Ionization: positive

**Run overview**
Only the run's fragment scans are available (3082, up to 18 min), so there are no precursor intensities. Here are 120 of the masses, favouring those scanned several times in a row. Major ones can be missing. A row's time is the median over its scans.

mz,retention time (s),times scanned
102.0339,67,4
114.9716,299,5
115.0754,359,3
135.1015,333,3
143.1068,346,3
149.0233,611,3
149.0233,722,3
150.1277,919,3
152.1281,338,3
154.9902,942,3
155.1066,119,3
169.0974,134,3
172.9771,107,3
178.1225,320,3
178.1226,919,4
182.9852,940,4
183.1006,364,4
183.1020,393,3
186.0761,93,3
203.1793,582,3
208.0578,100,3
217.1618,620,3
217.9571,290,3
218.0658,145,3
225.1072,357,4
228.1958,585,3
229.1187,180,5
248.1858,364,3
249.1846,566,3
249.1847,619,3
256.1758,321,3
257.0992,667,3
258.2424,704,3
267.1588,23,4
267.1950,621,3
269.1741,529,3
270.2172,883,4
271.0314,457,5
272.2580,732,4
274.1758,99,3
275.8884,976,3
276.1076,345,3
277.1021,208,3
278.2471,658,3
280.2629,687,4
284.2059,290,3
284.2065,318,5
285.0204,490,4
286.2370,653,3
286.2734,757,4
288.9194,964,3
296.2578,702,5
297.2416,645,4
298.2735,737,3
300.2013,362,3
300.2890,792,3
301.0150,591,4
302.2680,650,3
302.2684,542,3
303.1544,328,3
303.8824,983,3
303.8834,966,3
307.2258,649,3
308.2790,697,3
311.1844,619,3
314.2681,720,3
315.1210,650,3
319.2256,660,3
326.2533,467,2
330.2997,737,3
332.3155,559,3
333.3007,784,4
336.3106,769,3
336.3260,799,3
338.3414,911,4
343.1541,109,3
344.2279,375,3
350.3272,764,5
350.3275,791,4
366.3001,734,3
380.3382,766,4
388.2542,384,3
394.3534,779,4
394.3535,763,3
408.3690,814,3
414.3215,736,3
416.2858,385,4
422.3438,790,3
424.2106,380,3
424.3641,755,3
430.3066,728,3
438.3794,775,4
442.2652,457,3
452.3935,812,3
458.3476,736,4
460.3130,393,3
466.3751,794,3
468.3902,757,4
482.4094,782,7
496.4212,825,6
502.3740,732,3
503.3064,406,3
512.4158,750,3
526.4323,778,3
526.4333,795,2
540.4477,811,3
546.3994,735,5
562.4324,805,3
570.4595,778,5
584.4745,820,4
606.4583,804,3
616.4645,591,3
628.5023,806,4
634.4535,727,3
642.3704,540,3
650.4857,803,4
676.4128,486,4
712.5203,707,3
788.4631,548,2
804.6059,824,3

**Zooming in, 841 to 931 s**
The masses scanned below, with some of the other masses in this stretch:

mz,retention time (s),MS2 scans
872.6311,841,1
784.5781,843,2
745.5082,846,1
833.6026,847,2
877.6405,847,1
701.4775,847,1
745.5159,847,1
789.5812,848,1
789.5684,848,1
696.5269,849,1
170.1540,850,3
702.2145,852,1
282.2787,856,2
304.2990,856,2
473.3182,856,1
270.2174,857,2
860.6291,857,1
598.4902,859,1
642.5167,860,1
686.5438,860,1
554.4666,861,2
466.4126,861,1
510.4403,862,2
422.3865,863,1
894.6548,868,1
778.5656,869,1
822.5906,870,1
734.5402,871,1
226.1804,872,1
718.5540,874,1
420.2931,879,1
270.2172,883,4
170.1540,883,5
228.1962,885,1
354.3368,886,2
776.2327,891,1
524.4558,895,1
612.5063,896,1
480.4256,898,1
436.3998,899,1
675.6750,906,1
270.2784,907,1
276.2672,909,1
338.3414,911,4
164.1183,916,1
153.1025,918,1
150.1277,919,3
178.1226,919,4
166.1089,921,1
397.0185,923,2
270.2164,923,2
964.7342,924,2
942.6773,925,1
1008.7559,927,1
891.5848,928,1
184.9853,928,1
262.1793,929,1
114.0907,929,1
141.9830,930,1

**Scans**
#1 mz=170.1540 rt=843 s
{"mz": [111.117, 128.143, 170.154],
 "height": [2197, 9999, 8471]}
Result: Ion C10H20NO+, likely [M+H]+ of C10H19NO; structure open. Estimated probability 0.92.
Assigned peaks:
  111.117 = C8H15+ loss of C2H5NO
  128.143 = C8H18N+ loss of C2H2O
  170.154 = C10H20NO+ (precursor)

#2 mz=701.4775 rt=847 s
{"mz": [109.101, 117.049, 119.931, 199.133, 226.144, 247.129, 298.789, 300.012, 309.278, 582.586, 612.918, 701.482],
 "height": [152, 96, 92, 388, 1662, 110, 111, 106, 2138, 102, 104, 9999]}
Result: Tentatively CCCCCCCCC=CCCCCCCCC(=O)OCCOCCOCCOCCOCCOCCOCCOCCOCCO or a related isomer (C36H70O11, [M+Na]+). Estimated probability 0.55. Class: Fatty Acyls. This ion alone may not settle the call.
Assigned peaks:
  109.101 = C8H13+
  199.133 = C11H19O3+
  701.482 = C36H70NaO11+ (precursor)

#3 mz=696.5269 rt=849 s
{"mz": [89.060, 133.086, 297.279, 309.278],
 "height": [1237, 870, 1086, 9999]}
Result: Appears at about the same time as scan 2, and the two masses fit one molecule, C36H70O11, as [M+Na]+ there and [M+NH4]+ here. Tentatively CCCCCCCCC=CCCCCCCCC(=O)OCCOCCOCCOCCOCCOCCOCCOCCOCCO or a related isomer (C36H70O11, [M+NH4]+). Estimated probability 0.63.
Assigned peaks:
  89.060 = C4H9O2+
  133.086 = C6H13O3+
  297.279 = C19H37O2+
  309.278 = C20H37O2+

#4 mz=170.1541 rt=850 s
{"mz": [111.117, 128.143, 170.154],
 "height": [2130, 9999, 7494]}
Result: Ion C10H20NO+, likely [M+H]+ of C10H19NO; structure open. Estimated probability 0.90.
Assigned peaks:
  111.117 = C8H15+ loss of C2H5NO
  128.143 = C8H18N+ loss of C2H2O
  170.154 = C10H20NO+ (precursor)
Possible structures for C10H19NO [M+H]+ (probability):
  0.14 1-(azonan-1-yl)ethanone, CC(=O)N1CCCCCCCC1
  0.86 something else

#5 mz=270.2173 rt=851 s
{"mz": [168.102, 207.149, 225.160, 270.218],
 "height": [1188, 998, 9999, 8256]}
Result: Ion C14H28N3O2+, likely [M+H]+ of C14H27N3O2; structure open. Estimated probability 0.88.
Assigned peaks:
  168.102 = C9H14NO2+
  207.149 = C12H19N2O+
  225.160 = C12H21N2O2+ loss of C2H7N
  270.218 = C14H28N3O2+ (precursor)

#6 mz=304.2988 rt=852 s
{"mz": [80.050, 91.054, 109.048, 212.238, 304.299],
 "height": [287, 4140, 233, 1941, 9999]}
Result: The ion is C21H38N+. Estimated probability 1.00.
Assigned peaks:
  80.050 = C5H6N+
  91.054 = C7H7+
  212.238 = C14H30N+ loss of C7H8
  304.299 = C21H38N+ (precursor)

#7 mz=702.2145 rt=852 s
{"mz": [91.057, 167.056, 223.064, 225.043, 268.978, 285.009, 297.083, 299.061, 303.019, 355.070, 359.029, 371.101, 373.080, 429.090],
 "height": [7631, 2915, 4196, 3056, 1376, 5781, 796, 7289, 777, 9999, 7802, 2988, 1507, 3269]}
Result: Reads as siloxane background ion. Estimated probability 0.95.

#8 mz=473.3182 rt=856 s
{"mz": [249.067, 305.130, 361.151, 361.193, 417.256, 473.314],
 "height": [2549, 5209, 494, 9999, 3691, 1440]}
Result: Ion C29H46O3P+, likely [M+H]+ of C29H45O3P; structure open. Estimated probability 0.92. Class: Benzene and substituted derivatives.
Assigned peaks:
  249.067 = C13H14O3P+
  305.130 = C17H22O3P+
  361.193 = C21H30O3P+
  417.256 = C25H38O3P+ loss of C4H8
  473.314 = C29H46O3P+ (precursor)
Possible structures for C29H45O3P [M+H]+ (probability):
  0.25 CC(C)(C)c1ccc(OP(C)(=O)Oc2ccc(C(C)(C)C)cc2C(C)(C)C)c(C(C)(C)C)c1
  0.14 bis(2,4-ditert-butylphenyl) methyl phosphite, COP(Oc1ccc(C(C)(C)C)cc1C(C)(C)C)Oc1ccc(C(C)(C)C)cc1C(C)(C)C
  0.11 Cc1cc(C(C)(C)C)c(OP(O)Oc2ccc(C(C)(C)C)cc2C(C)(C)C)c(C(C)(C)C)c1
  0.50 something else

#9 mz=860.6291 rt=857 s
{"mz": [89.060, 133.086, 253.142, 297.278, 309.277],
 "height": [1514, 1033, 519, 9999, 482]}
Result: Ion C43H90NO15+, likely [M+NH4]+ of C43H86O15; structure open. Estimated probability 0.79.
Assigned peaks:
  89.060 = C4H9O2+
  133.086 = C6H13O3+
  253.142 = C14H21O4+
  297.278 = C19H37O2+
  309.277 = C20H37O2+
Possible structures for C43H86O15 [M+NH4]+ (probability):
  0.18 CCCCCCCCCCCCCCCCC(=O)OCCOCCOCCOCCOCCOCCOCCOCCOCCOCCOCCOCCOCCO (in silico)
  0.82 something else

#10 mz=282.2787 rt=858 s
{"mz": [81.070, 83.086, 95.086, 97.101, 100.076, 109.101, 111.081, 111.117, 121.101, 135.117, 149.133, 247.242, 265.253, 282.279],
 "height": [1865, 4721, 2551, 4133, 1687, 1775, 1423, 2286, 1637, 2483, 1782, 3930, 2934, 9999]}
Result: Tentatively the lipid FA 18:1 amide (C18H35NO, [M+H]+). Estimated probability 0.52.
Assigned peaks:
  81.070 = C6H9+
  83.086 = C6H11+
  95.086 = C7H11+
  97.101 = C7H13+
  100.076 = C5H10NO+
  109.101 = C8H13+
  111.081 = C7H11O+
  111.117 = C8H15+
  121.101 = C9H13+
  135.117 = C10H15+
  149.133 = C11H17+
  247.242 = C18H31+ loss of H2O + NH3
  265.253 = C18H33O+ loss of NH3
  282.279 = C18H36NO+ (precursor)

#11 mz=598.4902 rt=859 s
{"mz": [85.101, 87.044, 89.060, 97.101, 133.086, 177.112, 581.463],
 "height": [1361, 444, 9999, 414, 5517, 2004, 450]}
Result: Tentatively CCCCCCCCCCCCCCCOCCOCCOCCOCCOCCOCCOCCOCCO or a related isomer (C31H64O9, [M+NH4]+). Estimated probability 0.68.
Assigned peaks:
  85.101 = C6H13+
  87.044 = C4H7O2+
  97.101 = C7H13+
  581.463 = C31H65O9+ loss of NH3

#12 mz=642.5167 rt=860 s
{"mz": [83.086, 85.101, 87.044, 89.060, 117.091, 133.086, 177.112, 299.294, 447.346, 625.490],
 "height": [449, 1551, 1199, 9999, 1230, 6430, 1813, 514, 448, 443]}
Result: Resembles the [M+NH4]+ spectrum of Polidocanol (CCCCCCCCCCCCOCCOCCOCCOCCOCCOCCOCCOCCOCCO, m/z 600.4681); the precursor differs by +C3H6. Formula C33H68O10, [M+NH4]+. Treat the relationship as a lead only.
Assigned peaks:
  83.086 = C6H11+
  85.101 = C6H13+
  87.044 = C4H7O2+
  89.060 = C4H9O2+
  117.091 = C6H13O2+
  133.086 = C6H13O3+
  177.112 = C8H17O4+
  299.294 = C19H39O2+
  625.490 = C33H69O10+ loss of NH3

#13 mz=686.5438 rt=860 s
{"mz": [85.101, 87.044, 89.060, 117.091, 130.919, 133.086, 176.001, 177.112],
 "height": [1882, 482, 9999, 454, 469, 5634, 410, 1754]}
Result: Ion C35H76NO11+, likely [M+NH4]+ of C35H72O11; structure open. A better scan would help confirm this. Estimated probability 0.78.
Assigned peaks:
  85.101 = C6H13+
  87.044 = C4H7O2+
  89.060 = C4H9O2+
  117.091 = C6H13O2+
  133.086 = C6H13O3+
  177.112 = C8H17O4+
Possible structures for C35H72O11 [M+NH4]+ (probability):
  0.44 CCCCCCCCCCCCCCCOCCOCCOCCOCCOCCOCCOCCOCCOCCOCCO
  0.56 something else

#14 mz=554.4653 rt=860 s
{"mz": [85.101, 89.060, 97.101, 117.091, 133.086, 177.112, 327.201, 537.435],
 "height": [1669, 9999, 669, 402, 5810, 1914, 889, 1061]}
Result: Ion C29H64NO8+, likely [M+NH4]+ of C29H60O8; structure open. Estimated probability 0.99.
Assigned peaks:
  85.101 = C6H13+
  97.101 = C7H13+
  117.091 = C6H13O2+
  327.201 = C14H31O8+
  537.435 = C29H61O8+ loss of NH3
Possible structures for C29H60O8 [M+NH4]+ (probability):
  0.48 CCCCCCCCCCCCCCCOCCOCCOCCOCCOCCOCCOCCO
  0.52 something else

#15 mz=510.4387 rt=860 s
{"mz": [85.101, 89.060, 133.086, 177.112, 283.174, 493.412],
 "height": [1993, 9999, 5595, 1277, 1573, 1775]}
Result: Ion C27H60NO7+, likely [M+NH4]+ of C27H56O7; structure open. Estimated probability 0.98. Class: Organooxygen compounds.
Assigned peaks:
  85.101 = C6H13+
  283.174 = C12H27O7+
  493.412 = C27H57O7+ loss of NH3
Possible structures for C27H56O7 [M+NH4]+ (probability):
  0.50 CCCCCCCCCCCCCCCOCCOCCOCCOCCOCCOCCO
  0.50 something else

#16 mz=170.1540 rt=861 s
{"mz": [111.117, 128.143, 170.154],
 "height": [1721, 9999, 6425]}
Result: Ion C10H20NO+, likely [M+H]+ of C10H19NO; structure open. Estimated probability 0.92.
Assigned peaks:
  111.117 = C8H15+ loss of C2H5NO
  128.143 = C8H18N+ loss of C2H2O
  170.154 = C10H20NO+ (precursor)

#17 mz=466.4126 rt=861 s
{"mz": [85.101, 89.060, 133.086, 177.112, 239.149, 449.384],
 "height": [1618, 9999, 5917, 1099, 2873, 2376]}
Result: Best ion formula, uncertain: C25H56NO6+. A better scan would help confirm this. Estimated probability 0.61.
Assigned peaks:
  85.101 = C6H13+
  239.149 = C10H23O6+
  449.384 = C25H53O6+ loss of NH3
Possible structures for C25H52O6 [M+NH4]+ (probability):
  0.29 CCCCCCCCCCCCCCCOCCOCCOCCOCCOCCO
  0.71 something else

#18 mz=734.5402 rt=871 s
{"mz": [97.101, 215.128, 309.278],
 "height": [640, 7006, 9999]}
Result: Formula candidates: C39H76NO11+ 0.70. If C39H76NO11+: peaks explained: 309.278 C20H37O2+, 215.128 C11H19O4+, 97.101 C7H13+.

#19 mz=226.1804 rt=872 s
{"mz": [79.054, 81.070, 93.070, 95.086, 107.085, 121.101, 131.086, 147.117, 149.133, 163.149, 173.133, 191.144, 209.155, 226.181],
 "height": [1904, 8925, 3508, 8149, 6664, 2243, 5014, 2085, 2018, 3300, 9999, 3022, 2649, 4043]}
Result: The ion is C13H24NO2+. Estimated probability 1.00.
Assigned peaks:
  79.054 = C6H7+
  81.070 = C6H9+
  93.070 = C7H9+
  95.086 = C7H11+
  107.085 = C8H11+
  121.101 = C9H13+
  131.086 = C10H11+
  147.117 = C11H15+
  149.133 = C11H17+ loss of C2H7NO2
  163.149 = C12H19+ loss of CH5NO2
  173.133 = C13H17+ loss of 2 H2O + NH3
  191.144 = C13H19O+ loss of H2O + NH3
  209.155 = C13H21O2+ loss of NH3
  226.181 = C13H24NO2+ (precursor)

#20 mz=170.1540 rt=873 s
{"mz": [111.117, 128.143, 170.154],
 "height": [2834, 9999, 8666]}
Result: Ion C10H20NO+, likely [M+H]+ of C10H19NO; structure open. Estimated probability 0.90.
Assigned peaks:
  111.117 = C8H15+ loss of C2H5NO
  128.143 = C8H18N+ loss of C2H2O
  170.154 = C10H20NO+ (precursor)

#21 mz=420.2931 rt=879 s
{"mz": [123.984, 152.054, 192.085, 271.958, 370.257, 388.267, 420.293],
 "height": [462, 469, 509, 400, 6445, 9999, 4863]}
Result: Best ion formula, uncertain: C25H42NO2S+. This ion alone may not settle the call. Estimated probability 0.59.
Assigned peaks:
  152.054 = C8H10NS+
  192.085 = C11H14NS+
  370.257 = C24H36NS+
  388.267 = C24H38NOS+ loss of CH4O
  420.293 = C25H42NO2S+ (precursor)

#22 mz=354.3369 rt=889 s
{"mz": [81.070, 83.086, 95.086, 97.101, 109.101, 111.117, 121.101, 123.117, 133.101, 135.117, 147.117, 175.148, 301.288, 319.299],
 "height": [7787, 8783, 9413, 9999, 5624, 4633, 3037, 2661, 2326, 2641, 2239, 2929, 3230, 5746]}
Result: Level 3: related to the [M+H]+ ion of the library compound, NCCCCCCCCCCCCCCCC(=O)C1CCCCC1, with +O (+15.9949 Da). That gives C22H43NO2 ([M+H]+). The link is tentative.
Assigned peaks:
  81.070 = C6H9+
  83.086 = C6H11+
  95.086 = C7H11+
  97.101 = C7H13+
  109.101 = C8H13+
  111.117 = C8H15+
  121.101 = C9H13+
  123.117 = C9H15+
  135.117 = C10H15+
  319.299 = C22H39O+ loss of H2O + NH3

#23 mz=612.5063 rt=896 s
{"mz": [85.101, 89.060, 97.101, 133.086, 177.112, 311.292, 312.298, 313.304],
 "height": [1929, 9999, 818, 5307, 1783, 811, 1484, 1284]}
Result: Tentatively CCCCCCCCCCCCCCCCOCCOCCOCCOCCOCCOCCOCCOCCO or a related isomer (C32H66O9, [M+NH4]+). Estimated probability 0.53. Class: Organooxygen compounds.
Assigned peaks:
  85.101 = C6H13+
  97.101 = C7H13+

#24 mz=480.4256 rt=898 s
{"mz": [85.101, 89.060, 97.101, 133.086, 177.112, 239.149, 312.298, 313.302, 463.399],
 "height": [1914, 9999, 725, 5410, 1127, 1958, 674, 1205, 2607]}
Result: Tentatively 2-[2-[2-[2-(2-hexadecoxyethoxy)ethoxy]ethoxy]ethoxy]ethanol, CCCCCCCCCCCCCCCCOCCOCCOCCOCCOCCO or a related isomer (C26H54O6, [M+NH4]+). Estimated probability 0.69.
Assigned peaks:
  85.101 = C6H13+
  97.101 = C7H13+
  239.149 = C10H23O6+
  463.399 = C26H55O6+ loss of NH3

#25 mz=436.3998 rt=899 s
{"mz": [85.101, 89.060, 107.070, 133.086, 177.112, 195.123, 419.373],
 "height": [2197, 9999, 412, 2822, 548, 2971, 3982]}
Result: Likely 2-[2-[2-(2-hexadecoxyethoxy)ethoxy]ethoxy]ethanol, CCCCCCCCCCCCCCCCOCCOCCOCCOCCO or a close isomer (C24H50O5, [M+NH4]+). Estimated probability 0.73. Class: Organooxygen compounds.
Assigned peaks:
  85.101 = C6H13+
  107.070 = C4H11O3+
  195.123 = C8H19O5+
  419.373 = C24H51O5+ loss of NH3

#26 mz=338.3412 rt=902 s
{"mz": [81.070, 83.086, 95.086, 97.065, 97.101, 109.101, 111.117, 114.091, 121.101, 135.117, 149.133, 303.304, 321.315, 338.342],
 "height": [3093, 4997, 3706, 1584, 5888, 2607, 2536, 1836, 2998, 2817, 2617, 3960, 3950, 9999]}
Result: Ion C22H44NO+, likely [M+H]+ of C22H43NO; structure open. Estimated probability 0.96.
Assigned peaks:
  81.070 = C6H9+
  83.086 = C6H11+
  95.086 = C7H11+
  97.065 = C6H9O+
  97.101 = C7H13+
  109.101 = C8H13+
  111.117 = C8H15+
  114.091 = C6H12NO+
  121.101 = C9H13+
  135.117 = C10H15+
  149.133 = C11H17+
  303.304 = C22H39+ loss of H2O + NH3
  321.315 = C22H41O+ loss of NH3
  338.342 = C22H44NO+ (precursor)

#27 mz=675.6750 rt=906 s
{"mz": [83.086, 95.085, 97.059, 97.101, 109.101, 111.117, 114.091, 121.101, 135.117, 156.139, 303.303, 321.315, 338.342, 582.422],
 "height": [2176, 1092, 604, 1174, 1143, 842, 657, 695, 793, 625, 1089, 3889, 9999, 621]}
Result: Elutes with scan 26, and the two masses fit one molecule, C22H43NO, as [M+H]+ there and [2M+H]+ here. That would make the ion C44H87N2O2+.
Assigned peaks:
  83.086 = C6H11+
  95.085 = C7H11+
  97.101 = C7H13+
  109.101 = C8H13+
  111.117 = C8H15+
  114.091 = C6H12NO+
  121.101 = C9H13+
  135.117 = C10H15+
  156.139 = C9H18NO+
  303.303 = C22H39+
  321.315 = C22H41O+
  338.342 = C22H44NO+

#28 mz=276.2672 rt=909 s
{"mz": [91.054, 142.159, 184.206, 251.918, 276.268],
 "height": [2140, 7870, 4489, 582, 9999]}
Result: Tentatively Benzyl-tributylammonium, CCCC[N+](CCCC)(CCCC)Cc1ccccc1 (C19H34N, [M]+). Estimated probability 0.59.
Assigned peaks:
  91.054 = C7H7+
  142.159 = C9H20N+
  184.206 = C12H26N+ loss of C7H8
  276.268 = C19H34N+ (precursor)
Possible structures for C19H34N [M]+ (probability):
  0.59 Benzyl-tributylammonium, CCCC[N+](CCCC)(CCCC)Cc1ccccc1
  0.41 something else

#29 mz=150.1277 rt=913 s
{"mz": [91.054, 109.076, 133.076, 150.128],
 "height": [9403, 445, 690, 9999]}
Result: The ion is C10H16N+. Estimated probability 1.00.
Assigned peaks:
  91.054 = C7H7+ loss of C3H9N
  150.128 = C10H16N+ (precursor)

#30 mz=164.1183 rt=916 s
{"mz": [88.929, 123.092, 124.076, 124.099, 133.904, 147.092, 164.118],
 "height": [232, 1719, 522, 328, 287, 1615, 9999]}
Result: The ion is C9H14N3+. Estimated probability 1.00.
Assigned peaks:
  123.092 = C7H11N2+ loss of C2H3N
  147.092 = C9H11N2+ loss of NH3
  164.118 = C9H14N3+ (precursor)

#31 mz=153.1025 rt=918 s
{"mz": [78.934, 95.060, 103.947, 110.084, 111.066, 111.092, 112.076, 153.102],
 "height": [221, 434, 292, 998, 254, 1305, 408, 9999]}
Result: The ion is C8H13N2O+. Estimated probability 0.96.
Assigned peaks:
  95.060 = C5H7N2+ loss of C3H6O
  111.092 = C6H11N2+ loss of C2H2O
  112.076 = C6H10NO+ loss of C2H3N
  153.102 = C8H13N2O+ (precursor)

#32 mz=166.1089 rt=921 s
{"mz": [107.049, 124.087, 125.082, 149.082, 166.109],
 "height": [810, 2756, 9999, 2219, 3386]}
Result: The ion is C7H12N5+. Estimated probability 1.00.
Assigned peaks:
  124.087 = C6H10N3+ loss of CH2N2
  125.082 = C5H9N4+ loss of C2H3N
  149.082 = C7H9N4+ loss of NH3
  166.109 = C7H12N5+ (precursor)

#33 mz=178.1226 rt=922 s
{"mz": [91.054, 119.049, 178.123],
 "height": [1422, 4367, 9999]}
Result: The ion is C11H16NO+. Estimated probability 1.00.
Assigned peaks:
  91.054 = C7H7+ loss of C4H9NO
  119.049 = C8H7O+ loss of C3H9N
  178.123 = C11H16NO+ (precursor)
Possible structures for C11H16NO [M]+ (probability):
  0.28 trimethyl(phenacyl)azanium, C[N+](C)(C)CC(=O)c1ccccc1
  0.18 (2-formylphenyl)methyl-trimethylazanium, C[N+](C)(C)Cc1ccccc1C=O
  0.13 [(E)-2-(4-hydroxyphenyl)ethenyl]-trimethylazanium, C[N+](C)(C)C=Cc1ccc(O)cc1
  0.05 trimethyl-(4-methylbenzoyl)azanium, Cc1ccc(C(=O)[N+](C)(C)C)cc1
  0.36 something else

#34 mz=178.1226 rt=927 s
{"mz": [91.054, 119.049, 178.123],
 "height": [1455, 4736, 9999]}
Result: The ion is C11H16NO+. Estimated probability 1.00.
Assigned peaks:
  91.054 = C7H7+ loss of C4H9NO
  119.049 = C8H7O+ loss of C3H9N
  178.123 = C11H16NO+ (precursor)
Possible structures for C11H16NO [M]+ (probability):
  0.15 trimethyl(phenacyl)azanium, C[N+](C)(C)CC(=O)c1ccccc1
  0.05 (2-formylphenyl)methyl-trimethylazanium, C[N+](C)(C)Cc1ccccc1C=O
  0.80 something else

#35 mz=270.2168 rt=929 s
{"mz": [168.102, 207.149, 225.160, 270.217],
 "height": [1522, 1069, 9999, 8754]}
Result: Ion C14H28N3O2+, likely [M+H]+ of C14H27N3O2; structure open. Estimated probability 0.90.
Assigned peaks:
  168.102 = C9H14NO2+
  207.149 = C12H19N2O+
  225.160 = C12H21N2O2+ loss of C2H7N
  270.217 = C14H28N3O2+ (precursor)

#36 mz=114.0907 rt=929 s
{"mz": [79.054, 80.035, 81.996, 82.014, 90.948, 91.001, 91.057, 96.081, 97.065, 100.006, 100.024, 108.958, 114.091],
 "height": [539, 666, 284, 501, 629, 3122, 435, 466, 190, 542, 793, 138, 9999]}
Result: Best ion formula, uncertain: C6H12NO+. The call may need more than this one scan.

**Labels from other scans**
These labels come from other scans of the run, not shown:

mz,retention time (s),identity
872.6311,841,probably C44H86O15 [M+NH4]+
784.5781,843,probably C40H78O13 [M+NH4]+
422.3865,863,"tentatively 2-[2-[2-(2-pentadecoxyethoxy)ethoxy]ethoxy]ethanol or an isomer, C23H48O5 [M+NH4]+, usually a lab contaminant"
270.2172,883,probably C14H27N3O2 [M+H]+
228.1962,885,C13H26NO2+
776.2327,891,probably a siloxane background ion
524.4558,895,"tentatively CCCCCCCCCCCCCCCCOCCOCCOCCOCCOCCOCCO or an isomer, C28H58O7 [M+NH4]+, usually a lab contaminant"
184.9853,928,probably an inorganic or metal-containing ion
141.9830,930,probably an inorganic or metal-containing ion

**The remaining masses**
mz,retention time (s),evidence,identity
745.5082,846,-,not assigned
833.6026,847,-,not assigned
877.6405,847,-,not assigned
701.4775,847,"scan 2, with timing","probably [M+Na]+ of the molecule that gives 696.5269 (C36H70O11), usually a lab contaminant"
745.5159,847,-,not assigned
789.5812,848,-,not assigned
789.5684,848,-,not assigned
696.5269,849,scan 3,"tentatively CCCCCCCCC=CCCCCCCCC(=O)OCCOCCOCCOCCOCCOCCOCCOCCOCCO or an isomer, C36H70O11 [M+NH4]+, usually a lab contaminant"
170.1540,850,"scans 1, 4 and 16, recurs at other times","probably C10H19NO [M+H]+ (perhaps background, or a peak's tail)"
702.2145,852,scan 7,probably a siloxane background ion
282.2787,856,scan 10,"tentatively FA 18:1 amide, C18H35NO [M+H]+, usually a lab contaminant"
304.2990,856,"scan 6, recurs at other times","C21H38N+ (perhaps background, or a peak's tail)"
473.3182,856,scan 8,probably C29H45O3P [M+H]+
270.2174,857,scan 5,probably C14H27N3O2 [M+H]+
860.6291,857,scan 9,probably C43H86O15 [M+NH4]+
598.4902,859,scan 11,"tentatively CCCCCCCCCCCCCCCOCCOCCOCCOCCOCCOCCOCCOCCO or an isomer, C31H64O9 [M+NH4]+, usually a lab contaminant"
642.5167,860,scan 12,"probably C33H68O10 [M+NH4]+, in a PEG-type series, so probably a contaminant"
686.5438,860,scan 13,"probably C35H72O11 [M+NH4]+, in a PEG-type series, so probably a contaminant"
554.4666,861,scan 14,"probably C29H60O8 [M+NH4]+, in a PEG-type series, so probably a contaminant"
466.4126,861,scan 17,"tentatively C25H56NO6+, in a PEG-type series, so probably a contaminant"
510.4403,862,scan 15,"probably C27H56O7 [M+NH4]+, in a PEG-type series, so probably a contaminant"
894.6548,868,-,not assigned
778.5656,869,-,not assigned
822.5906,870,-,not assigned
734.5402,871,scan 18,not assigned
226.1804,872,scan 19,C13H24NO2+
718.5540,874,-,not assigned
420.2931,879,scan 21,tentatively C25H42NO2S+
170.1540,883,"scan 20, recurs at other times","probably C10H19NO [M+H]+ (perhaps background, or a peak's tail)"
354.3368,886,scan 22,probably C22H43NO2 [M+H]+
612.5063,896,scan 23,"tentatively CCCCCCCCCCCCCCCCOCCOCCOCCOCCOCCOCCOCCOCCO or an isomer, C32H66O9 [M+NH4]+, usually a lab contaminant"
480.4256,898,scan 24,"tentatively 2-[2-[2-[2-(2-hexadecoxyethoxy)ethoxy]ethoxy]ethoxy]ethanol or an isomer, C26H54O6 [M+NH4]+, usually a lab contaminant"
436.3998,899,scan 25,"likely 2-[2-[2-(2-hexadecoxyethoxy)ethoxy]ethoxy]ethanol or an isomer, C24H50O5 [M+NH4]+, usually a lab contaminant"
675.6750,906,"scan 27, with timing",probably [2M+H]+ of the molecule that gives 338.3414 (C22H43NO)
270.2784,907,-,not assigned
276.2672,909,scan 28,"tentatively Benzyl-tributylammonium, C19H34N [M]+, usually a lab contaminant"
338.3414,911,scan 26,probably C22H43NO [M+H]+
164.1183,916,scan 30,C9H14N3+
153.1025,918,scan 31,C8H13N2O+
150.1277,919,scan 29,C10H16N+
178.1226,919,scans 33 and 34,C11H16NO+
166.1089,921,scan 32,C7H12N5+
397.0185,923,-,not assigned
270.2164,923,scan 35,probably C14H27N3O2 [M+H]+
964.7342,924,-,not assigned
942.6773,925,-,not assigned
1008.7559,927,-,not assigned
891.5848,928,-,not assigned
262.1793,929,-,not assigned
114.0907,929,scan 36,tentatively C6H12NO+

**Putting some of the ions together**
- At 849 s, 2 masses probably come from one molecule, tentatively CCCCCCCCC=CCCCCCCCC(=O)OCCOCCOCCOCCOCCOCCOCCOCCOCCO or an isomer (C36H70O11), usually a lab contaminant: 696.5269 [M+NH4]+ and 701.4775 [M+Na]+.
- At 911 s, 2 masses probably come from one molecule, C22H43NO: 338.3414 [M+H]+ and 675.6750 [2M+H]+.